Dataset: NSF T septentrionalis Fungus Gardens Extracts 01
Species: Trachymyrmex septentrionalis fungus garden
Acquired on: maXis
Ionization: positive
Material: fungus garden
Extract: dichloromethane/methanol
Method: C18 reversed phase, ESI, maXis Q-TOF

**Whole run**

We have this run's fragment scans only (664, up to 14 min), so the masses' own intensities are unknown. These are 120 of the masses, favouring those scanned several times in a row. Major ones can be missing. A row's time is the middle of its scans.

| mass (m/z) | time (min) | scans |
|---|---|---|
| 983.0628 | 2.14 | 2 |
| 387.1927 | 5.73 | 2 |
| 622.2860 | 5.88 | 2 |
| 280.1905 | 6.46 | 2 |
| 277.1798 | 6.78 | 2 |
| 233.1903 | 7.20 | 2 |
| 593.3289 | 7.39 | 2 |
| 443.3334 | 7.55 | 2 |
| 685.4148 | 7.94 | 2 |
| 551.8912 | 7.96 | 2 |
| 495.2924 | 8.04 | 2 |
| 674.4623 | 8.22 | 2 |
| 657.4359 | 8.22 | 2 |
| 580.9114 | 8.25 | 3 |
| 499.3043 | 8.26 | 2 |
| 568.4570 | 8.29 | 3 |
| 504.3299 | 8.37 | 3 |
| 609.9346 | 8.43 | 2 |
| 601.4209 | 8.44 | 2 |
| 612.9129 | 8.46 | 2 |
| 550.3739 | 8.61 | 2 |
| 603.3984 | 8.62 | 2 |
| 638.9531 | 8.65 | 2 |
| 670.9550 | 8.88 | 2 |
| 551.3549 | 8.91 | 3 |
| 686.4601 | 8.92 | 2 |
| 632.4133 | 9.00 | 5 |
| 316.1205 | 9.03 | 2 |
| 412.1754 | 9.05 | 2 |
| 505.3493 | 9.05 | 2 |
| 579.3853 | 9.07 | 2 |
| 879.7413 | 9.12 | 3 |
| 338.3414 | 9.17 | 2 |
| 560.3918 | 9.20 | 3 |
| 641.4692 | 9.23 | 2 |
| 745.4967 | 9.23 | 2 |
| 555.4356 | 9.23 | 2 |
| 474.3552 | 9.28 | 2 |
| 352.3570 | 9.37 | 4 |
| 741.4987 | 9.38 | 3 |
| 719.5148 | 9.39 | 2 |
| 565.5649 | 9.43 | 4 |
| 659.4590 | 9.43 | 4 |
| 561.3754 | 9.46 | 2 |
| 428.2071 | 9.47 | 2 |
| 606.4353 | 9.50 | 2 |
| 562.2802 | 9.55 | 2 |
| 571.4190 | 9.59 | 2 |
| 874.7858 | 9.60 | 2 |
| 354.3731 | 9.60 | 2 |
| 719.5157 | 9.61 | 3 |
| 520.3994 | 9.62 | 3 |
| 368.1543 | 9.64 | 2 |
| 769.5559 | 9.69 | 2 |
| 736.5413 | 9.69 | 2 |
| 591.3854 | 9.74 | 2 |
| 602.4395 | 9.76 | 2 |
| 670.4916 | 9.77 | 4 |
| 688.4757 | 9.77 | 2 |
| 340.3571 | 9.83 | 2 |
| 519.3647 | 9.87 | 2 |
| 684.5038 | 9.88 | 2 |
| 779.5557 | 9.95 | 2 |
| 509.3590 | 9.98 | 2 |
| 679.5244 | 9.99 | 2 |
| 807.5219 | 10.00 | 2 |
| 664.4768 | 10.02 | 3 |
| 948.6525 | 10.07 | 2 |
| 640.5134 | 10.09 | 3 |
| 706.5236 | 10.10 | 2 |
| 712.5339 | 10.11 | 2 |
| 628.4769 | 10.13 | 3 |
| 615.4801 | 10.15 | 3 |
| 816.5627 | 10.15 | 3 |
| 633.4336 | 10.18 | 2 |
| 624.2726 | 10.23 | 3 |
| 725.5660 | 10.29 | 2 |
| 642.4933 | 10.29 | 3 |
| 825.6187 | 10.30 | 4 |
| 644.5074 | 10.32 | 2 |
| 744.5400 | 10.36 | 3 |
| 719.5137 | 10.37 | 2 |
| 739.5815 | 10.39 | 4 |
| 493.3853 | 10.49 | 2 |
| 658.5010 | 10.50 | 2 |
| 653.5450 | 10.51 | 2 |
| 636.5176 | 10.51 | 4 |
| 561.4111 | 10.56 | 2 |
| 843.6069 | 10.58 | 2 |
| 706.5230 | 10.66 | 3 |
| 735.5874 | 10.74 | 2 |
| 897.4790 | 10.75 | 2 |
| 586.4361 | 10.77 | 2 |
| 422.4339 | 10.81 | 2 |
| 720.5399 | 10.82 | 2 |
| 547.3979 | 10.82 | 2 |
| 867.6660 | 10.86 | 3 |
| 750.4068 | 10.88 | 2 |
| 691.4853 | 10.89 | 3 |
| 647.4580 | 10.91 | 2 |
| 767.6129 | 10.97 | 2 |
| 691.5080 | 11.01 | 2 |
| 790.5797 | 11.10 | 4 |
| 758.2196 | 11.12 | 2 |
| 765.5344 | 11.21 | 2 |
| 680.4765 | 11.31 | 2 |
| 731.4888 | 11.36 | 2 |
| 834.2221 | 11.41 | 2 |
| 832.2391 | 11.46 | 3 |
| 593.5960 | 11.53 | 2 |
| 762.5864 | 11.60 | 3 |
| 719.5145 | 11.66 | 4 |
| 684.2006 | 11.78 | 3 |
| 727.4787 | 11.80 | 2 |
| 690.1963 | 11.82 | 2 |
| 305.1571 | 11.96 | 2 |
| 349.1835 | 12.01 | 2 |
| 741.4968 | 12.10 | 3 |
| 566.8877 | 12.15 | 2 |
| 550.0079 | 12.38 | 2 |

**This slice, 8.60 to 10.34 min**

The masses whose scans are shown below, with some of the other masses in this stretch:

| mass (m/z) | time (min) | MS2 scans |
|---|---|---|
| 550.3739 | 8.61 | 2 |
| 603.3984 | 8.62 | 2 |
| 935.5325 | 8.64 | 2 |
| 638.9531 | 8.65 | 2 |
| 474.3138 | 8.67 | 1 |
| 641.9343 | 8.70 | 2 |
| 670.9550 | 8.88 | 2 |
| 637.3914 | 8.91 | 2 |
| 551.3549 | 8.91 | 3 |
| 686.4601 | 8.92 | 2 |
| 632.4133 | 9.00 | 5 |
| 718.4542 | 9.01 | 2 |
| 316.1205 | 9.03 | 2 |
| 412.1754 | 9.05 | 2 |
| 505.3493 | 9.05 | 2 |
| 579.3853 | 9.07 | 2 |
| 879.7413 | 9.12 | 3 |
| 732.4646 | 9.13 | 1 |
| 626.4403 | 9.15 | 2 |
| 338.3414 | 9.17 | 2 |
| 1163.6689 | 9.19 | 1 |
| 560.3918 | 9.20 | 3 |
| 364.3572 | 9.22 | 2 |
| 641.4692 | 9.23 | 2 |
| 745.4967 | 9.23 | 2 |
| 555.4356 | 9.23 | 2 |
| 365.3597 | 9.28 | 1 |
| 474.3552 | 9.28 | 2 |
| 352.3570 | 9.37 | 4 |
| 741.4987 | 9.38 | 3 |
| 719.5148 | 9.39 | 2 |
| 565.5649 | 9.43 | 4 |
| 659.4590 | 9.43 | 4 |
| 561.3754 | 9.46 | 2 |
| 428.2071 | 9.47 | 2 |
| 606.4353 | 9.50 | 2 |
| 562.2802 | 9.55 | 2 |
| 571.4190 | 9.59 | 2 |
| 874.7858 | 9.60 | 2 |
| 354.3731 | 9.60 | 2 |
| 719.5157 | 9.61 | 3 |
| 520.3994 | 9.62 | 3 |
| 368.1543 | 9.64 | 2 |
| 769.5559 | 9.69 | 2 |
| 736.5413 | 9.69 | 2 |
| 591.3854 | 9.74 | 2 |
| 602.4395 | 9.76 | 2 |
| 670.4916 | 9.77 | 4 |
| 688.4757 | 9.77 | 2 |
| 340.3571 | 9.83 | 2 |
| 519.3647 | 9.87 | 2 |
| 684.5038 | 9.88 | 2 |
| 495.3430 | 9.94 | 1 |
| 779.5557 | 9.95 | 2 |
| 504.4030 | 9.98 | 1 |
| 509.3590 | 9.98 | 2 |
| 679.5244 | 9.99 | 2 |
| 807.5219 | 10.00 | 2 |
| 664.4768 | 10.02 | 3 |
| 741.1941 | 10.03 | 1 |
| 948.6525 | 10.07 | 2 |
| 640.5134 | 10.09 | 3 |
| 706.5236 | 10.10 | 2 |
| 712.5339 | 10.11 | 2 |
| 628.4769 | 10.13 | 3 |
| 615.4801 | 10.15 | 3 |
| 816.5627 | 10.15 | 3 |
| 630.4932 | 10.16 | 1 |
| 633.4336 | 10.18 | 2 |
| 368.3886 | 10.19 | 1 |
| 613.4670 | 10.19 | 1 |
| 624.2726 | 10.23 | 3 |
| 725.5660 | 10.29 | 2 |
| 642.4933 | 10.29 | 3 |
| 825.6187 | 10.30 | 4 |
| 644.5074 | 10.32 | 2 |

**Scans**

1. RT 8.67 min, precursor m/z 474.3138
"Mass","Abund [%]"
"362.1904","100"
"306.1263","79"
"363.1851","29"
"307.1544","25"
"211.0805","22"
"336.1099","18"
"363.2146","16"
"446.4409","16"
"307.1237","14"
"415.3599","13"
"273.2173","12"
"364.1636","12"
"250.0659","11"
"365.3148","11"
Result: Ion formula probably C28H45NO3P+. This scan alone may not settle the call.

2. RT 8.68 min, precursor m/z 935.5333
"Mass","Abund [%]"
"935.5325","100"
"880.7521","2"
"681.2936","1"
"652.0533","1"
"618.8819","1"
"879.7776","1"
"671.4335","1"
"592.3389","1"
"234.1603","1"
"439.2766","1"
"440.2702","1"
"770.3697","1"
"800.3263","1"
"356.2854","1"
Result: Ion formula probably C48H80NaO16+. Another ion of the same compound would help confirm this.

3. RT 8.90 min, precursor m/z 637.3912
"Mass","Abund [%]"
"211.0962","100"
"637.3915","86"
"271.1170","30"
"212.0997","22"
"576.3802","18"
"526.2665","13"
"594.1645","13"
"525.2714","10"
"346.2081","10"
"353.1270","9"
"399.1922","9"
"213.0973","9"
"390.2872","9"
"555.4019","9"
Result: Ion formula probably C35H57O10+. This scan alone may not settle the call.
Fragment ions: 637.3915 C35H57O10+ precursor; 525.2714 C27H41O10+; 271.1170 C13H19O6+; 213.0973 C7H17O7+; 211.0962 C11H15O4+

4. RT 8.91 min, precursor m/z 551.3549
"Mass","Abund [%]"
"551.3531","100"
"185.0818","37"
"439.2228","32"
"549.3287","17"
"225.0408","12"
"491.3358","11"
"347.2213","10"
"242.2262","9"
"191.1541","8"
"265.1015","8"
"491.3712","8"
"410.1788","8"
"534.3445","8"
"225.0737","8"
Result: Ion formula probably C29H52NaO8+. This scan alone may not settle the call.

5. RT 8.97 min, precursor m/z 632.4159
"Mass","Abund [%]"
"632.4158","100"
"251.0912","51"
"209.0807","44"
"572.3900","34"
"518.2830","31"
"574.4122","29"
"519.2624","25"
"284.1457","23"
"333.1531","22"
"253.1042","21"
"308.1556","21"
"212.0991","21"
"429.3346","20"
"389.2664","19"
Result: Ion formula probably C36H58NO8+. This scan alone may not settle the call.

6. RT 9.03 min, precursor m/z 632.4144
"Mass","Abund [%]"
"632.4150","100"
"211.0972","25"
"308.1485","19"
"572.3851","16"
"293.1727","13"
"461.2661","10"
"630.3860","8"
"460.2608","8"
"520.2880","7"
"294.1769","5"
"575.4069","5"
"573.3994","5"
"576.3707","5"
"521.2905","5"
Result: Ion formula probably C36H58NO8+. This scan alone may not settle the call.

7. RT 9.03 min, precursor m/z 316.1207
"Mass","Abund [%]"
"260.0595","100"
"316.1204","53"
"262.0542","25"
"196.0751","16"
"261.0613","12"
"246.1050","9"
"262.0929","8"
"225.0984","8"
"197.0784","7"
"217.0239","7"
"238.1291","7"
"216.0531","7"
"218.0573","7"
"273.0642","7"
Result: Tentatively Bumetrizole, Cc1cc(-n2nc3ccc(Cl)cc3n2)c(O)c(C(C)(C)C)c1 (C17H18ClN3O, [M+H]+). This scan alone may not settle the call.
Fragment ions: 316.1204 C17H19ClN3O+ precursor; 260.0595 C13H11ClN3O+ (C4H8 lost); 246.1050 C15H17ClN+ (C2H2N2O lost); 196.0751 C13H10NO+
Ranked candidates for C17H18ClN3O [M+H]+: Bumetrizole, Cc1cc(-n2nc3ccc(Cl)cc3n2)c(O)c(C(C)(C)C)c1: 58%; something else: 42%

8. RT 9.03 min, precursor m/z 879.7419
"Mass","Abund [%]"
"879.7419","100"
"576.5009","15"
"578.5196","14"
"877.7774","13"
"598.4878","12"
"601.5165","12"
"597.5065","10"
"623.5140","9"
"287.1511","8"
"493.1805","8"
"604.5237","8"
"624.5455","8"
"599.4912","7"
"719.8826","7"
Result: Ion formula probably C57H99O6+. This scan alone may not settle the call.

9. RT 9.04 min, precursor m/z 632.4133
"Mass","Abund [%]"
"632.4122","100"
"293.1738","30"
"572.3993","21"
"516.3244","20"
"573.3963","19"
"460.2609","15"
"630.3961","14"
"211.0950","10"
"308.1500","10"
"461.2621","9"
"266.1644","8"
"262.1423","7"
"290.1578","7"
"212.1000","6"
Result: Ion formula probably C36H58NO8+. This scan alone may not settle the call.

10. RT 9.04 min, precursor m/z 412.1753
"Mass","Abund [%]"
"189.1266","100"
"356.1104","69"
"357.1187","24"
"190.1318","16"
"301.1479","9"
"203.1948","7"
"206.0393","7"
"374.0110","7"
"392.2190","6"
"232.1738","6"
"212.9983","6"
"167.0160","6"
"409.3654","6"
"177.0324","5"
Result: Likely metal adduct ion.

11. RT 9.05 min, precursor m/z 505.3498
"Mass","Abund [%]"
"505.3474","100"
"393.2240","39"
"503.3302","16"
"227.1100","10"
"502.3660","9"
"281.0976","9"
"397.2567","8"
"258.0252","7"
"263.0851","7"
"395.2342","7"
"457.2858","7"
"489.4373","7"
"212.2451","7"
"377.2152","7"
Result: Ion formula probably C28H50NaO6+. This scan alone may not settle the call.

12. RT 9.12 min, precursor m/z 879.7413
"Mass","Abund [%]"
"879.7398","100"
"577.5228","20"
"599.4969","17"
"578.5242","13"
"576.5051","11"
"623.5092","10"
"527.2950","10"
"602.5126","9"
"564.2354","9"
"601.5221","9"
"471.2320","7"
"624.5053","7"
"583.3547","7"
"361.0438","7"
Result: Ion formula probably C57H99O6+.

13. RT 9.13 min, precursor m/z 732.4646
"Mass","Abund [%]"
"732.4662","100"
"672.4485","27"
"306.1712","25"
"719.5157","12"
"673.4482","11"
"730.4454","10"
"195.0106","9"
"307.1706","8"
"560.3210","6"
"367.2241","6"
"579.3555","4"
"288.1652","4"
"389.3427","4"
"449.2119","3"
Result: Ion formula probably C39H67NNaO10+.
Fragment ions: 732.4662 C39H67NNaO10+ precursor; 672.4485 C39H62NO8+; 560.3210 C29H47NNaO8+; 389.3427 C26H45O2+; 367.2241 C22H32NaO3+; 306.1712 C17H24NO4+

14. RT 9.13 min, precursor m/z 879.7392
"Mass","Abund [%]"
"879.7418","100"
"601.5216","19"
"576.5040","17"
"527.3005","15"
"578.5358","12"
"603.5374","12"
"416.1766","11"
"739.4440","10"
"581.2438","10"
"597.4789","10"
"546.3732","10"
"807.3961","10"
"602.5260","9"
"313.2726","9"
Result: Ion formula probably C57H99O6+. This scan alone may not settle the call.

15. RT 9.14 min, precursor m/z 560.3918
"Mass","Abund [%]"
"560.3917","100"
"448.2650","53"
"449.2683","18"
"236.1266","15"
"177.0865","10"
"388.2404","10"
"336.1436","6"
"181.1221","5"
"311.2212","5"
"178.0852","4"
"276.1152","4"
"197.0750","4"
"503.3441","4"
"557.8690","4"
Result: Ion formula probably C31H55NNaO6+. This scan alone may not settle the call.
Fragment ions: 560.3917 C31H55NNaO6+ precursor; 448.2650 C23H39NNaO6+; 311.2212 C18H31O4+; 236.1266 C11H19NNaO3+; 181.1221 C11H17O2+; 178.0852 C10H12NO2+

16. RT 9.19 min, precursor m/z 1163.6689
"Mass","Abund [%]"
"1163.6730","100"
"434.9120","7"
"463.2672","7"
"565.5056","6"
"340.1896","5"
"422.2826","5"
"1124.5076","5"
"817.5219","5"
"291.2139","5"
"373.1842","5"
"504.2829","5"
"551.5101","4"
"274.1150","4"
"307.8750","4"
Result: Ion formula probably C60H100NaO20+. Another ion of the same compound would help confirm this.

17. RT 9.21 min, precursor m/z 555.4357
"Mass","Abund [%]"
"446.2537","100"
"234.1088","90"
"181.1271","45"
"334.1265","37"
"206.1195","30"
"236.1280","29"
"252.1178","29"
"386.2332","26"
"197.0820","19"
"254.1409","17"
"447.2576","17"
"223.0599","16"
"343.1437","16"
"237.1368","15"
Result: Ion formula probably C31H59N2O6+. Another ion of the same compound would help confirm this. Much of the strong signal is not assigned to this ion.

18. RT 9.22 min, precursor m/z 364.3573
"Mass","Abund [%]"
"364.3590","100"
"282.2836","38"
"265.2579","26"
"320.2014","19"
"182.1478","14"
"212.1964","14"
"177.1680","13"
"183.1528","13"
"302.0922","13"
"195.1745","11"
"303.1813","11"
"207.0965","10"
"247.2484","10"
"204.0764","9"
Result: Ion formula probably C24H46NO+. This scan alone may not settle the call. Much of the strong signal is not assigned to this ion.

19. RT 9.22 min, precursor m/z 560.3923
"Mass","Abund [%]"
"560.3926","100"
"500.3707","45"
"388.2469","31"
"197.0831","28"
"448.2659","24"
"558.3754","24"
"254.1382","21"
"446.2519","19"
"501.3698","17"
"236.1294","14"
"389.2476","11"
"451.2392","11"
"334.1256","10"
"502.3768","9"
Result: Ion C31H55NNaO6+, likely [M+Na]+ of C31H55NO6; structure open. This scan alone may not settle the call.
Fragment ions: 560.3926 C31H55NNaO6+ precursor; 500.3707 C29H51NNaO4+ (C2H4O2 lost); 448.2659 C23H39NNaO6+; 446.2519 C23H37NNaO6+; 388.2469 C21H35NNaO4+; 334.1256 C15H21NNaO6+; 254.1382 C13H20NO4+; 197.0831 C13H11NO+•

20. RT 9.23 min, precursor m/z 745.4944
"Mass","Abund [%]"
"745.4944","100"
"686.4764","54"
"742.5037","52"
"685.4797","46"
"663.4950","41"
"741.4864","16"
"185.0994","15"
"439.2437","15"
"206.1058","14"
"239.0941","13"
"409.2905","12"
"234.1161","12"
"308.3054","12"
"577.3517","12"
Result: Ion formula probably C38H75NaO10P+. This scan alone may not settle the call.

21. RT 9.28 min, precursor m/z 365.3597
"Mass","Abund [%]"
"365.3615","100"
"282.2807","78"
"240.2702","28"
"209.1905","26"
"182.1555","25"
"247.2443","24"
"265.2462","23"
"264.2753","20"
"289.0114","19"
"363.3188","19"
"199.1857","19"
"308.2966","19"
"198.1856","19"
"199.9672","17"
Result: Ion formula probably C24H46NO+. The selected precursor is its M+1 isotope peak.

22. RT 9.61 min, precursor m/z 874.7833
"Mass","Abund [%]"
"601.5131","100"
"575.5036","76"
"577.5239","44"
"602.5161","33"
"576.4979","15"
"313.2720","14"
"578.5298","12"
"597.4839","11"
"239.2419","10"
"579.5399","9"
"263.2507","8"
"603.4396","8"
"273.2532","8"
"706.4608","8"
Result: The ion is C55H104NO6+.

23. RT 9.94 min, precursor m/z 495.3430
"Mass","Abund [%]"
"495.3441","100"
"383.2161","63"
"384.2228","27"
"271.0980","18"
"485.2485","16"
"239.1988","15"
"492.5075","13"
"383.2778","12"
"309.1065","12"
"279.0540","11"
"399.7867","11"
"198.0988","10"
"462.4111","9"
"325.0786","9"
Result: Ion formula probably C30H48NaO4+. This scan alone may not settle the call.

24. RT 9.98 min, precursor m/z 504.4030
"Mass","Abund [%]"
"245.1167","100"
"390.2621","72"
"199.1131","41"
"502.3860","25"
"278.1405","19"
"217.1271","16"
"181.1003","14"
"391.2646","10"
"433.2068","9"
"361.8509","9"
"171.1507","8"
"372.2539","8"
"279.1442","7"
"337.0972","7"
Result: Ion formula probably C31H54NO4+.
Fragment ions: 390.2621 C23H36NO4+; 245.1167 C15H17O3+; 181.1003 C14H13+

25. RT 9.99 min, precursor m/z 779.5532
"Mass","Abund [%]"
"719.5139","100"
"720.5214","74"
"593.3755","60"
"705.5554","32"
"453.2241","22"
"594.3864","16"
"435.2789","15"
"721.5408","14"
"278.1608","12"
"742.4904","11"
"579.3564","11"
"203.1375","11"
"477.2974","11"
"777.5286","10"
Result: Ion formula probably C40H80N2O10P+.

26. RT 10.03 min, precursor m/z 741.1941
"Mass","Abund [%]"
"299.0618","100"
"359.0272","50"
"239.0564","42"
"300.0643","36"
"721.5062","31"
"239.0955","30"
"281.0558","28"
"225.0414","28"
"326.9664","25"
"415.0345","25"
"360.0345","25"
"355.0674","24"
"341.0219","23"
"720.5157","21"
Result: Likely siloxane background ion. This scan alone may not settle the call.

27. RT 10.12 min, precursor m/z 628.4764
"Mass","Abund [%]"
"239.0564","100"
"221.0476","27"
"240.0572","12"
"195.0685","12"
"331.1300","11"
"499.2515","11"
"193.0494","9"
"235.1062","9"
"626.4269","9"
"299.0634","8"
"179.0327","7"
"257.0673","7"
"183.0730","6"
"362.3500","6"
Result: Ion formula probably C35H66NO8+. This scan alone may not settle the call.

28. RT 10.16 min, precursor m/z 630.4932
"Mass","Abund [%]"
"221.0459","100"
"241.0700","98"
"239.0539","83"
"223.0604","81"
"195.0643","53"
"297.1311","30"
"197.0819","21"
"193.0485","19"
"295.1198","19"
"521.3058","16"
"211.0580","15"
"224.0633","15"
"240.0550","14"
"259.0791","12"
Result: Ion formula probably C35H68NO8+. This scan alone may not settle the call.
Fragment ions: 241.0700 C11H13O6+; 239.0539 C11H11O6+; 223.0604 C11H11O5+; 195.0643 C10H11O4+; 193.0485 C10H9O4+

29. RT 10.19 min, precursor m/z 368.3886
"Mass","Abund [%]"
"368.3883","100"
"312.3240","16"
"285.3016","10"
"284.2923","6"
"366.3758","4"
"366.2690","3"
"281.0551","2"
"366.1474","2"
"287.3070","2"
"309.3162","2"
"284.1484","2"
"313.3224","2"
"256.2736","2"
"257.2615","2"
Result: The ion is C24H50NO+. This scan alone may not settle the call.

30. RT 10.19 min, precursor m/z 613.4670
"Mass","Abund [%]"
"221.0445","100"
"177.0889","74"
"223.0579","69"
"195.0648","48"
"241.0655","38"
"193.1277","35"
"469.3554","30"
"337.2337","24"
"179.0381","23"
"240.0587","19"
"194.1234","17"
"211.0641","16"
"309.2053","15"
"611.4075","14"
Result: Ion formula probably C35H65O8+. Another ion of the same compound would help confirm this.

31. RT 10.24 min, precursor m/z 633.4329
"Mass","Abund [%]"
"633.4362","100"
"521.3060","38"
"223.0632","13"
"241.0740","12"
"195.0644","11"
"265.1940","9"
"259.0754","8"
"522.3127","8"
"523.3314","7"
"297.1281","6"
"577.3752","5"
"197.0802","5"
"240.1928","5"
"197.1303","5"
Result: Ion formula probably C35H62NaO8+. This scan alone may not settle the call.

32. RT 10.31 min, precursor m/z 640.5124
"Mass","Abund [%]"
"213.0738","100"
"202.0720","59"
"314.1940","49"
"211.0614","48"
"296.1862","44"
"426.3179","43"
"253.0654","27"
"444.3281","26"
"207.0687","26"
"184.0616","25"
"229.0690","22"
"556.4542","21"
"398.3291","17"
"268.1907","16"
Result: Ion formula probably C37H70NO7+. This scan alone may not settle the call.

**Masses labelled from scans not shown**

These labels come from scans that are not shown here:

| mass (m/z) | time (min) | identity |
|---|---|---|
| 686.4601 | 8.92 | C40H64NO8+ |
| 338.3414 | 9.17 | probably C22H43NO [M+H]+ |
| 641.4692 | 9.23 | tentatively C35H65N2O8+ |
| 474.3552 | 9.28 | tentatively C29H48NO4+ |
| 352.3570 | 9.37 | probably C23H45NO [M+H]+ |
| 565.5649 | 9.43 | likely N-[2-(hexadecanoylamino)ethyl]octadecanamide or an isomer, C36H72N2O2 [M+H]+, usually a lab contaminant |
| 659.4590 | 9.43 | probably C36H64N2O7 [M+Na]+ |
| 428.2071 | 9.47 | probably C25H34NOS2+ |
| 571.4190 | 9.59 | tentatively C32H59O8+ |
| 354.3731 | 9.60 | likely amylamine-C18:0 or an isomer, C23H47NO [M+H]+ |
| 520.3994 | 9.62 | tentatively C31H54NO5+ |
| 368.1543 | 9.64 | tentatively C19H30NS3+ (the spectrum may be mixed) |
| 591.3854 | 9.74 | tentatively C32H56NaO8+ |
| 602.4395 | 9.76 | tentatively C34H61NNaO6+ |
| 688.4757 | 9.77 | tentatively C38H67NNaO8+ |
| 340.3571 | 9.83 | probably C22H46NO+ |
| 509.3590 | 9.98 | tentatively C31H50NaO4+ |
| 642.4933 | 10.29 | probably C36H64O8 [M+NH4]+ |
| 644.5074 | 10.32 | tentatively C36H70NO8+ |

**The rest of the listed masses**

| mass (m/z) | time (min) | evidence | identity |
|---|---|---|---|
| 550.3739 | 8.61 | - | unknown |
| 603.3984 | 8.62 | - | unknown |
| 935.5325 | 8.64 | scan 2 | tentatively C48H80NaO16+ |
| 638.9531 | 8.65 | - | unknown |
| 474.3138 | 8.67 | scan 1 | tentatively C28H45NO3P+ |
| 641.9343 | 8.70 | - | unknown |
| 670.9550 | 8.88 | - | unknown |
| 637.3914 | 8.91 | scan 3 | tentatively C35H57O10+ |
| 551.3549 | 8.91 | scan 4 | tentatively C29H52NaO8+ |
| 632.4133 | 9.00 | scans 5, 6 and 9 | tentatively C36H58NO8+ |
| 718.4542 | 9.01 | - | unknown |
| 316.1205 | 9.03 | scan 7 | tentatively Bumetrizole, C17H18ClN3O [M+H]+, usually a lab contaminant |
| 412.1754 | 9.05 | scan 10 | probably a metal adduct ion |
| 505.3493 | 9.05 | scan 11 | tentatively C28H50NaO6+ |
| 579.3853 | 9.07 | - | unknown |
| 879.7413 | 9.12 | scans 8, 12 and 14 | tentatively C57H99O6+ |
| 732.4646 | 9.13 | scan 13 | tentatively C39H67NNaO10+ |
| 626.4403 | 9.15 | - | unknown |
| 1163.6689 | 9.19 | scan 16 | tentatively C60H100NaO20+ |
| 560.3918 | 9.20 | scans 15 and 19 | probably C31H55NO6 [M+Na]+ |
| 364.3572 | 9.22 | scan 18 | tentatively C24H46NO+ (the spectrum may be mixed) |
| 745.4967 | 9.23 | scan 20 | tentatively C38H75NaO10P+ |
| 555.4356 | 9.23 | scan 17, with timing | probably [M+NH4]+ of the molecule that gives 560.3918 (C31H55NO6) |
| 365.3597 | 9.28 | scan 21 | perhaps an isotope peak of C24H46NO+ |
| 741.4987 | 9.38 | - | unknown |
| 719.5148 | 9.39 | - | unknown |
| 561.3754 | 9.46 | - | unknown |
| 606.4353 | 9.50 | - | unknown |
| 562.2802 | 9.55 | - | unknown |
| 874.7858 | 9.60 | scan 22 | probably C55H104NO6+ |
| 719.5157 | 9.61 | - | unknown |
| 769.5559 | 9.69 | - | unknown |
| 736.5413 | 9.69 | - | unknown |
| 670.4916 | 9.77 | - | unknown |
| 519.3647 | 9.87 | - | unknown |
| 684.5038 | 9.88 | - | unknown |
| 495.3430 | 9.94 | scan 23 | tentatively C30H48NaO4+ |
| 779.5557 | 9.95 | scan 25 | tentatively C40H80N2O10P+ |
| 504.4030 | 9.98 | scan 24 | tentatively C31H54NO4+ |
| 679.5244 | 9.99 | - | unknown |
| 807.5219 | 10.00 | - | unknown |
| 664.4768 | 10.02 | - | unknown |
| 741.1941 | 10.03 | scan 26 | probably a siloxane background ion |
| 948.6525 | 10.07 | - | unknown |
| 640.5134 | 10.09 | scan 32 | tentatively C37H70NO7+ |
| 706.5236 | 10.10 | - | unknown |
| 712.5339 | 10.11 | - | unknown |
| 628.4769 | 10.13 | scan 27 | tentatively C35H66NO8+ |
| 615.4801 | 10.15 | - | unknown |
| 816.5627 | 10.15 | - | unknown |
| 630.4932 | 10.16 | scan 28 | tentatively C35H68NO8+ |
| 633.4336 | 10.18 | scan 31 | tentatively C35H62NaO8+ |
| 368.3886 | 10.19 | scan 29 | probably C24H50NO+ |
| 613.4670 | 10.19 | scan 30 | tentatively C35H65O8+ |
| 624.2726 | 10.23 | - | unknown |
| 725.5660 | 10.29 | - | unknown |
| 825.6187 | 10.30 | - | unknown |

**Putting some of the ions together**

- At 9.20 min, 2 masses probably come from one molecule, C31H55NO6: 560.3918 [M+Na]+ and 555.4356 [M+NH4]+.